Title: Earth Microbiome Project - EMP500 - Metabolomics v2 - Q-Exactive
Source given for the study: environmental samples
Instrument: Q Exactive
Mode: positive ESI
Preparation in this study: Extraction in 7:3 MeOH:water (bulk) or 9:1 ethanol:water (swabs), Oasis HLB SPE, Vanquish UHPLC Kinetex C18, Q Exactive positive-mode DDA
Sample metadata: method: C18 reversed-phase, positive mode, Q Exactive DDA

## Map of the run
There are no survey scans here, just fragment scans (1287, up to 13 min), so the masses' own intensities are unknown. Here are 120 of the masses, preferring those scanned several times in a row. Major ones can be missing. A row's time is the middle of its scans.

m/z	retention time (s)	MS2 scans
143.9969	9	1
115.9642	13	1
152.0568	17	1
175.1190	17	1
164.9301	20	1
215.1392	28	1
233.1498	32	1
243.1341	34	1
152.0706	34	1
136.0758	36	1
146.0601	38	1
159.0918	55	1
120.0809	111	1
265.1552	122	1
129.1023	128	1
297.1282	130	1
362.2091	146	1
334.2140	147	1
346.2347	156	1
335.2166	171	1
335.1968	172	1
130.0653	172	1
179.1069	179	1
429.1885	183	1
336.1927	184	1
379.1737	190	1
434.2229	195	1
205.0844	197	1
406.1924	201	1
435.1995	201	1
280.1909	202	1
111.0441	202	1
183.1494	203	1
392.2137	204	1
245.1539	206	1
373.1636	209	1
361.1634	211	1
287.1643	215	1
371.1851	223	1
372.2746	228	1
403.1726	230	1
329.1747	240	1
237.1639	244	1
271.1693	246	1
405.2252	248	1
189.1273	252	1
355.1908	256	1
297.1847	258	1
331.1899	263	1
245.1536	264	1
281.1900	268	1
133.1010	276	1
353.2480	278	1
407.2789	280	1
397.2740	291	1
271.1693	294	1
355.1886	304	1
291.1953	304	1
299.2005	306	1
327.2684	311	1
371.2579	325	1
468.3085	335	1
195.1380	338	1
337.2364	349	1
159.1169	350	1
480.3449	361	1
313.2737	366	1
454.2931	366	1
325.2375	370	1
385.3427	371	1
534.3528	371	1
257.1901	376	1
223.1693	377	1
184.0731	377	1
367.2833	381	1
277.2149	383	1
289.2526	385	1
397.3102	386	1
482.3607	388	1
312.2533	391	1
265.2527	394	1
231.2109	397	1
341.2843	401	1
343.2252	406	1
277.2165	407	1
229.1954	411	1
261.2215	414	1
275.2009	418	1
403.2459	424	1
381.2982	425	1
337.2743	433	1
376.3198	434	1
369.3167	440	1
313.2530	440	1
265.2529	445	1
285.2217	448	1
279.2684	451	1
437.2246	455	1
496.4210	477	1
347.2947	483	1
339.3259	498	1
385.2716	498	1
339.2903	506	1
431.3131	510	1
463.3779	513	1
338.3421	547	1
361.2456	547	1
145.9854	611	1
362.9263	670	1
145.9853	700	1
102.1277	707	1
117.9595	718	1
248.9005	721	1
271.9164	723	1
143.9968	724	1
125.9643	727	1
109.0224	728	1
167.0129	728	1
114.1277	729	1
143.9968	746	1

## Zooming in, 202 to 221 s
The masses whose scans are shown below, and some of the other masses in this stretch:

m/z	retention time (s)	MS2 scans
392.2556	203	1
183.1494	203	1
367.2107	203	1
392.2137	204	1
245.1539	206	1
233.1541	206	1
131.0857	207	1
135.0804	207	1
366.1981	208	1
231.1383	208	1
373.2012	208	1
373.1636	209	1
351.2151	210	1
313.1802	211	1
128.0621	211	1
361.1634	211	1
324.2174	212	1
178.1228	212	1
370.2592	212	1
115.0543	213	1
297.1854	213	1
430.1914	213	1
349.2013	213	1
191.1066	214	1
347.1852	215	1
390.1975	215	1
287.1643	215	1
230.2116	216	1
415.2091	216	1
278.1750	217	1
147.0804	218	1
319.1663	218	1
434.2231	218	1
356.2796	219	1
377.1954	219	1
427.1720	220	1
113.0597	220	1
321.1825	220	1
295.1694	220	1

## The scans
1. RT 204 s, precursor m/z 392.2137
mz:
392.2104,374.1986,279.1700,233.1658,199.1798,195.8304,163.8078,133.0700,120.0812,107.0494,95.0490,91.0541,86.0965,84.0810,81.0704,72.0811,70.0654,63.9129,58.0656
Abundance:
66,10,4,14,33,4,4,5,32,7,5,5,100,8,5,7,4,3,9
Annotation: Low-mass fragments fit 120.0812 C8H10N+, 107.0494 C7H7O+, 91.0541 C7H7+, 86.0965 C5H12N+, 84.0810 C5H10N+, 81.0704 C6H9+, 72.0811 C4H10N+, 58.0656 C3H8N+. Formula: undetermined. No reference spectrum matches.

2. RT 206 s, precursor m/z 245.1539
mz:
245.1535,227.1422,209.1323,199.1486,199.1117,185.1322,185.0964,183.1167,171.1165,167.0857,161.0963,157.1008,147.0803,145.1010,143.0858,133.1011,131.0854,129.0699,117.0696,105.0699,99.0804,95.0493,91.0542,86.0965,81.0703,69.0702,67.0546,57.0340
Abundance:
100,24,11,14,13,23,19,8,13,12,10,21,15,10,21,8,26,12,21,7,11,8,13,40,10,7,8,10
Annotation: Precursor loses H2O to 227.1422, CH2O2 to 199.1486, C2H6O to 199.1117, C2H4O2 to 185.1322. Low-mass fragments fit 171.1165 C13H15+, 157.1008 C12H13+, 143.0858 C11H11+, 129.0699 C10H9+, 117.0696 C9H9+, 105.0699 C8H9+, 99.0804 C6H11O+, 95.0493 C6H7O+, 91.0542 C7H7+, 86.0965 C5H12N+, 81.0703 C6H9+, 69.0702 C5H9+, 67.0546 C5H7+, 57.0340 C3H5O+. Formula: undetermined. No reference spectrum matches.

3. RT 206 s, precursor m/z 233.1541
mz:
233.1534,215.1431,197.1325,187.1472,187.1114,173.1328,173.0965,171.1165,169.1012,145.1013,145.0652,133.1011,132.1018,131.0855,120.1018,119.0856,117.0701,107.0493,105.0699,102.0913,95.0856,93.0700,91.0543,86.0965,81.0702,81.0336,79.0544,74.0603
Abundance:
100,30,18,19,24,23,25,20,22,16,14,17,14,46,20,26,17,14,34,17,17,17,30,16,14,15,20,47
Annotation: Precursor loses H2O to 215.1431, 2 H2O to 197.1325, C2H6O to 187.1114, C2H4O2 to 173.1328. Low-mass fragments fit 173.1328 C13H17+, 171.1165 C13H15+, 119.0856 C9H11+, 117.0701 C9H9+, 107.0493 C7H7O+, 105.0699 C8H9+, 95.0856 C7H11+, 93.0700 C7H9+, 91.0543 C7H7+, 86.0965 C5H12N+, 81.0702 C6H9+, 81.0336 C5H5O+, 79.0544 C6H7+. Formula: undetermined. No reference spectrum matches.

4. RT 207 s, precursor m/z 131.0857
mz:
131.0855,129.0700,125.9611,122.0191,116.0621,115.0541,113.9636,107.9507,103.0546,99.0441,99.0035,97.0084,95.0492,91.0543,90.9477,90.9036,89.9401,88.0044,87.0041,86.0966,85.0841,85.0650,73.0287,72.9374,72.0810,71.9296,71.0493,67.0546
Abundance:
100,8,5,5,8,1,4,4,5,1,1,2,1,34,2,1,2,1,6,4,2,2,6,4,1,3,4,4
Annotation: Precursor loses C2H4 to 103.0546. Low-mass fragments fit 129.0700 C10H9+, 103.0546 C8H7+, 91.0543 C7H7+. Formula: undetermined. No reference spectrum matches.

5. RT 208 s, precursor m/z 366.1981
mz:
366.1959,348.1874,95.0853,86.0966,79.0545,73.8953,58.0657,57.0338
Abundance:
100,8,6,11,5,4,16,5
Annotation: C22H25FN3O+ fits the precursor's mass; [M+H]+ of C22H24FN3O. Structure not assigned.
Annotated peaks: 57.0338 C3H5O+ | 58.0657 C3H8N+ | 86.0966 C5H12N+ | 95.0853 C7H11+ | 348.1874 C22H23FN3+ loss of H2O | 366.1959 C22H25FN3O+ (precursor)

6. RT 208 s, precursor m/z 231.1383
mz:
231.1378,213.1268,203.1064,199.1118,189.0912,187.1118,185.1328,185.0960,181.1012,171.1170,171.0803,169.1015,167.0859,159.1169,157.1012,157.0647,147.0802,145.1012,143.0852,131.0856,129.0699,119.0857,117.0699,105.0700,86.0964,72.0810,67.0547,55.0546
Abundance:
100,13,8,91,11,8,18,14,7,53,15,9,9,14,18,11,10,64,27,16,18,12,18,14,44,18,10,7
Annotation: Precursor loses CH4O to 199.1118, CH2O2 to 185.1328, C2H6O to 185.0960, C2H4O2 to 171.1170. Low-mass fragments fit 171.1170 C13H15+, 169.1015 C13H13+, 157.1012 C12H13+, 143.0852 C11H11+, 129.0699 C10H9+, 119.0857 C9H11+, 117.0699 C9H9+, 105.0700 C8H9+, 86.0964 C5H12N+, 72.0810 C4H10N+, 67.0547 C5H7+, 55.0546 C4H7+. Formula: undetermined. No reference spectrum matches.

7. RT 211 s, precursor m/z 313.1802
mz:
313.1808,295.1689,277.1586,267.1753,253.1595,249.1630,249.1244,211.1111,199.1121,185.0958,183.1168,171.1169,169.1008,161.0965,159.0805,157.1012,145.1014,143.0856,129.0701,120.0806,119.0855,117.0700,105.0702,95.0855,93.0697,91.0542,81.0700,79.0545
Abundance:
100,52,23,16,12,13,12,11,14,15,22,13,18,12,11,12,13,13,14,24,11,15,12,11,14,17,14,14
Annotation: Precursor loses H2O to 295.1689, 2 H2O to 277.1586, CH2O2 to 267.1753, CH2O2 + H2O to 249.1630. Low-mass fragments fit 171.1169 C13H15+, 169.1008 C13H13+, 157.1012 C12H13+, 143.0856 C11H11+, 129.0701 C10H9+, 120.0806 C8H10N+, 119.0855 C9H11+, 117.0700 C9H9+, 105.0702 C8H9+, 95.0855 C7H11+, 93.0697 C7H9+, 91.0542 C7H7+, 81.0700 C6H9+, 79.0545 C6H7+. Formula: undetermined. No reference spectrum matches.

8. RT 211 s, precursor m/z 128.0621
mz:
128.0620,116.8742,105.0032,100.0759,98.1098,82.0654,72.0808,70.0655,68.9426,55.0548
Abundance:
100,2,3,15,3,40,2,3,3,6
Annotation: Formula: undetermined. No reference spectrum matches.

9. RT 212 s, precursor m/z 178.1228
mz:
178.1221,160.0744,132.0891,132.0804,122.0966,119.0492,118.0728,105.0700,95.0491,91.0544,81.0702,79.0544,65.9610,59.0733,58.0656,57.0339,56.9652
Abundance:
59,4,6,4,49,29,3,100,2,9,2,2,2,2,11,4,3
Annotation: Likely N-Phenethylpropionamide, CCC(=O)NCCc1ccccc1 (C11H15NO, [M+H]+).
Annotated peaks: 58.0656 C3H8N+ | 91.0544 C7H7+ benzyl/tropylium | 105.0700 C8H9+ (*CCc1ccccc1) | 119.0492 C8H7O+ loss of C3H9N | 122.0966 C8H12N+ (*NCCc1ccccc1) | 178.1221 C11H16NO+ (precursor)
Chance of each structure for C11H15NO [M+H]+: N-Phenethylpropionamide, CCC(=O)NCCc1ccccc1: 0.75 | not listed: 0.25

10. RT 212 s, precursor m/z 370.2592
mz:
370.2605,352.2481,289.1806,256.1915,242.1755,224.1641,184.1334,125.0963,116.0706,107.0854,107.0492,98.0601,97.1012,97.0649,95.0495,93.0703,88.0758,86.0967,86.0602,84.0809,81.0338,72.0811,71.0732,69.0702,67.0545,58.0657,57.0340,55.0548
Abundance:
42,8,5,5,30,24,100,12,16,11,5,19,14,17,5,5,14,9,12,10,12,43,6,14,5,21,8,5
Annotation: Composition C20H36NO5+; not identified further.
Annotated peaks: 55.0548 C4H7+ | 57.0340 C3H5O+ | 58.0657 C3H8N+ | 67.0545 C5H7+ | 69.0702 C5H9+ | 72.0811 C4H10N+ | 81.0338 C5H5O+ | 84.0809 C5H10N+ | 86.0602 C4H8NO+ | 86.0967 C5H12N+ | 88.0758 C4H10NO+ | 93.0703 C7H9+ | 95.0495 C6H7O+ | 97.0649 C6H9O+ | 97.1012 C7H13+ | 98.0601 C5H8NO+ | 107.0492 C7H7O+ | 107.0854 C8H11+ | 116.0706 C5H10NO2+ | 125.0963 C8H13O+ | 184.1334 C10H18NO2+ | 224.1641 C13H22NO2+ | 242.1755 C13H24NO3+ | 256.1915 C14H26NO3+ | 289.1806 C18H25O3+ | 352.2481 C20H34NO4+ loss of H2O | 370.2605 C20H36NO5+ (precursor)

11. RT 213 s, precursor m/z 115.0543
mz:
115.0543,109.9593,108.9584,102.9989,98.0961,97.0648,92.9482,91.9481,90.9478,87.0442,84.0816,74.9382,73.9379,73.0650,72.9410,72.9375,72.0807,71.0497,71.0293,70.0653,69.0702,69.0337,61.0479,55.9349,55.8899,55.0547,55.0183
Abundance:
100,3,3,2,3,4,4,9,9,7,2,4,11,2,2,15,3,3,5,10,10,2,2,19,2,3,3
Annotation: Reads as inorganic or metal-containing ion. A better scan would help confirm this.

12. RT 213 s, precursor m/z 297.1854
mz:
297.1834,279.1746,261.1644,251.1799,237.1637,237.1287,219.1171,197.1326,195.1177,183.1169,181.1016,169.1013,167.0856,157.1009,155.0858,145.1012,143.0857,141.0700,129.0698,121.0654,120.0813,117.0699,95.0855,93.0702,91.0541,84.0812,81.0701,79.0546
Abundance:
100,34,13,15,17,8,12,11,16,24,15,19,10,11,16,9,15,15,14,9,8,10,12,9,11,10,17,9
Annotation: Precursor loses H2O to 279.1746, 2 H2O to 261.1644, CH2O2 to 251.1799, C2H4O2 to 237.1637. Low-mass fragments fit 169.1013 C13H13+, 157.1009 C12H13+, 155.0858 C12H11+, 143.0857 C11H11+, 141.0700 C11H9+, 129.0698 C10H9+, 121.0654 C8H9O+, 120.0813 C8H10N+, 117.0699 C9H9+, 95.0855 C7H11+, 93.0702 C7H9+, 91.0541 C7H7+, 84.0812 C5H10N+, 81.0701 C6H9+, 79.0546 C6H7+. Formula: undetermined. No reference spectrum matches.

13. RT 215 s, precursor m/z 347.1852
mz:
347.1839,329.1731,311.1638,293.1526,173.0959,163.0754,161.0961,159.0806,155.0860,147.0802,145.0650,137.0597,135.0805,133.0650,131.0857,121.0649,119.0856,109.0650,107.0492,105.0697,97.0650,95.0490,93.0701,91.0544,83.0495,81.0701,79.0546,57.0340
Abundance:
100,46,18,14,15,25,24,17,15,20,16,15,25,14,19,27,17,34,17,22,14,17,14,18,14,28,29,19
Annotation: Composition C20H27O5+; not identified further.
Annotated peaks: 57.0340 C3H5O+ | 79.0546 C6H7+ | 81.0701 C6H9+ | 83.0495 C5H7O+ | 91.0544 C7H7+ | 93.0701 C7H9+ | 95.0490 C6H7O+ | 97.0650 C6H9O+ | 105.0697 C8H9+ | 107.0492 C7H7O+ | 109.0650 C7H9O+ | 119.0856 C9H11+ | 121.0649 C8H9O+ | 133.0650 C9H9O+ | 135.0805 C9H11O+ | 137.0597 C8H9O2+ | 145.0650 C10H9O+ | 147.0802 C10H11O+ | 155.0860 C12H11+ | 159.0806 C11H11O+ | 161.0961 C11H13O+ | 163.0754 C10H11O2+ | 173.0959 C12H13O+ | 311.1638 C20H23O3+ loss of 2 H2O | 347.1839 C20H27O5+ (precursor)

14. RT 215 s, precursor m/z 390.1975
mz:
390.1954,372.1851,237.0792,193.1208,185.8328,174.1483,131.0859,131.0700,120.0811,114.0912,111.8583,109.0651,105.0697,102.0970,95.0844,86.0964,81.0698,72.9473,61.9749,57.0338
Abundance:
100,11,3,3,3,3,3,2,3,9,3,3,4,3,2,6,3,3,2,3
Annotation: Low-mass fragments fit 131.0700 C6H11O3+, 120.0811 C8H10N+, 114.0912 C6H12NO+, 109.0651 C7H9O+, 105.0697 C8H9+, 86.0964 C5H12N+, 81.0698 C6H9+, 57.0338 C3H5O+. Formula: undetermined. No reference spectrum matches.

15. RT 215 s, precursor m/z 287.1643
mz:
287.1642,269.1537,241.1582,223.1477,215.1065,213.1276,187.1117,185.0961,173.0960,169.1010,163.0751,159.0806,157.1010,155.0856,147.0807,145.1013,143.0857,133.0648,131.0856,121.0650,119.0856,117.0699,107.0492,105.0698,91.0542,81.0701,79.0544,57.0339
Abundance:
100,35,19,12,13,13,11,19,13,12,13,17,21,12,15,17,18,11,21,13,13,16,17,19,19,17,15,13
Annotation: Precursor loses H2O to 269.1537, CH2O2 to 241.1582, CH2O2 + H2O to 223.1477. Low-mass fragments fit 169.1010 C13H13+, 157.1010 C12H13+, 155.0856 C12H11+, 143.0857 C11H11+, 121.0650 C8H9O+, 119.0856 C9H11+, 117.0699 C9H9+, 107.0492 C7H7O+, 105.0698 C8H9+, 91.0542 C7H7+, 81.0701 C6H9+, 79.0544 C6H7+, 57.0339 C3H5O+. Formula: undetermined. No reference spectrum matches.

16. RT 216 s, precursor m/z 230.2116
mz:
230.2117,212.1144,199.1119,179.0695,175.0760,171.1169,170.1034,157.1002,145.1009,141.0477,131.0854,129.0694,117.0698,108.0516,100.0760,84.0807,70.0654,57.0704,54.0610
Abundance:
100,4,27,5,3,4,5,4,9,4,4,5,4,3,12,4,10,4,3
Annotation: C13H28NO2+; most likely C13H27NO2 as [M+H]+. No structure assigned.

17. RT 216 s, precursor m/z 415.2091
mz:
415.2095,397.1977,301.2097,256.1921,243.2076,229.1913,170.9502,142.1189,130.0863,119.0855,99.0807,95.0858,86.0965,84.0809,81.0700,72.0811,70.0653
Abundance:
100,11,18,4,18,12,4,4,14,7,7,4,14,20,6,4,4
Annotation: Precursor loses H2O to 397.1977. Low-mass fragments fit 130.0863 C6H12NO2+, 119.0855 C9H11+, 99.0807 C6H11O+, 95.0858 C7H11+, 86.0965 C5H12N+, 84.0809 C5H10N+, 81.0700 C6H9+, 72.0811 C4H10N+, 70.0653 C4H8N+. Formula: undetermined. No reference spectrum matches.

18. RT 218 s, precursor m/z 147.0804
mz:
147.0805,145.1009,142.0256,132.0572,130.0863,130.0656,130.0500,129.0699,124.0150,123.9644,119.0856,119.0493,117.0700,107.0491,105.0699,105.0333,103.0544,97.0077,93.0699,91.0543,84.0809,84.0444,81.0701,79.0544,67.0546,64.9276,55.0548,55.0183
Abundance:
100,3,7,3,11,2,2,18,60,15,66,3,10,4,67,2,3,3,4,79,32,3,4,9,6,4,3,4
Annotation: Precursor loses H2O to 129.0699, CO to 119.0856, CH2O to 117.0700, C2H2O to 105.0699. Low-mass fragments fit 129.0699 C10H9+, 119.0856 C9H11+, 117.0700 C9H9+, 107.0491 C7H7O+, 105.0699 C8H9+, 91.0543 C7H7+, 84.0809 C5H10N+, 79.0544 C6H7+, 67.0546 C5H7+, 55.0183 C3H3O+. Formula: undetermined. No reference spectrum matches.

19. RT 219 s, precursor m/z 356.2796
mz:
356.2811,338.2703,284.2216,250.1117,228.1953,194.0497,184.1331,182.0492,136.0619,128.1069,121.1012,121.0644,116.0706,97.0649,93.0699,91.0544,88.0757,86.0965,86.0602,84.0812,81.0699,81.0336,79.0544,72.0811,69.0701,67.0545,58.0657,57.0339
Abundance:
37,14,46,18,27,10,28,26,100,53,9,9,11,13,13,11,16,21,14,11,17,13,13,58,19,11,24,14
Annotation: Ion formula probably C20H38NO4+.
Annotated peaks: 57.0339 C3H5O+ | 58.0657 C3H8N+ | 67.0545 C5H7+ | 69.0701 C5H9+ | 72.0811 C4H10N+ | 79.0544 C6H7+ | 81.0336 C5H5O+ | 81.0699 C6H9+ | 84.0812 C5H10N+ | 86.0602 C4H8NO+ | 86.0965 C5H12N+ | 88.0757 C4H10NO+ | 91.0544 C7H7+ | 93.0699 C7H9+ | 97.0649 C6H9O+ | 116.0706 C5H10NO2+ | 121.0644 C8H9O+ | 128.1069 C7H14NO+ | 184.1331 C10H18NO2+ | 228.1953 C13H26NO2+ | 284.2216 C16H30NO3+ loss of C4H8O | 338.2703 C20H36NO3+ loss of H2O | 356.2811 C20H38NO4+ (precursor)

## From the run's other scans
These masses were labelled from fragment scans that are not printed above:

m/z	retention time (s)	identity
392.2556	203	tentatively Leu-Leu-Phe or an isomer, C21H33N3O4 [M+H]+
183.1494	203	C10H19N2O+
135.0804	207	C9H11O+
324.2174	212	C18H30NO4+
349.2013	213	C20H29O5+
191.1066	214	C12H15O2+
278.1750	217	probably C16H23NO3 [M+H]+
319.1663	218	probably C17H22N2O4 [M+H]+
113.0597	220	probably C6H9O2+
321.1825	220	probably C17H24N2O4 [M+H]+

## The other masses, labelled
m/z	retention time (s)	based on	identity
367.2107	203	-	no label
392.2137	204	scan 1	no label
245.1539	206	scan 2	no label
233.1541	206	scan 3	no label
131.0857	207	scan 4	no label
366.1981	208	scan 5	probably C22H24FN3O [M+H]+
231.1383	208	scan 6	no label
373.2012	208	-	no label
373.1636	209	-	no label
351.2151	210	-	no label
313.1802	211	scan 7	no label
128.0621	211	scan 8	no label
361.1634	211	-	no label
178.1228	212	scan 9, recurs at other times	likely N-Phenethylpropionamide, C11H15NO [M+H]+ (perhaps background, or a peak's tail)
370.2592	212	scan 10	C20H36NO5+
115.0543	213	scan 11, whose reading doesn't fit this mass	no label
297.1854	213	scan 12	no label
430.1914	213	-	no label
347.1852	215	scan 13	C20H27O5+
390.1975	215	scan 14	no label
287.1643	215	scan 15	no label
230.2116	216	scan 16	probably C13H27NO2 [M+H]+
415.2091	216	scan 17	no label
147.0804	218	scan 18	no label
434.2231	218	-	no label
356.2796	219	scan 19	tentatively C20H38NO4+
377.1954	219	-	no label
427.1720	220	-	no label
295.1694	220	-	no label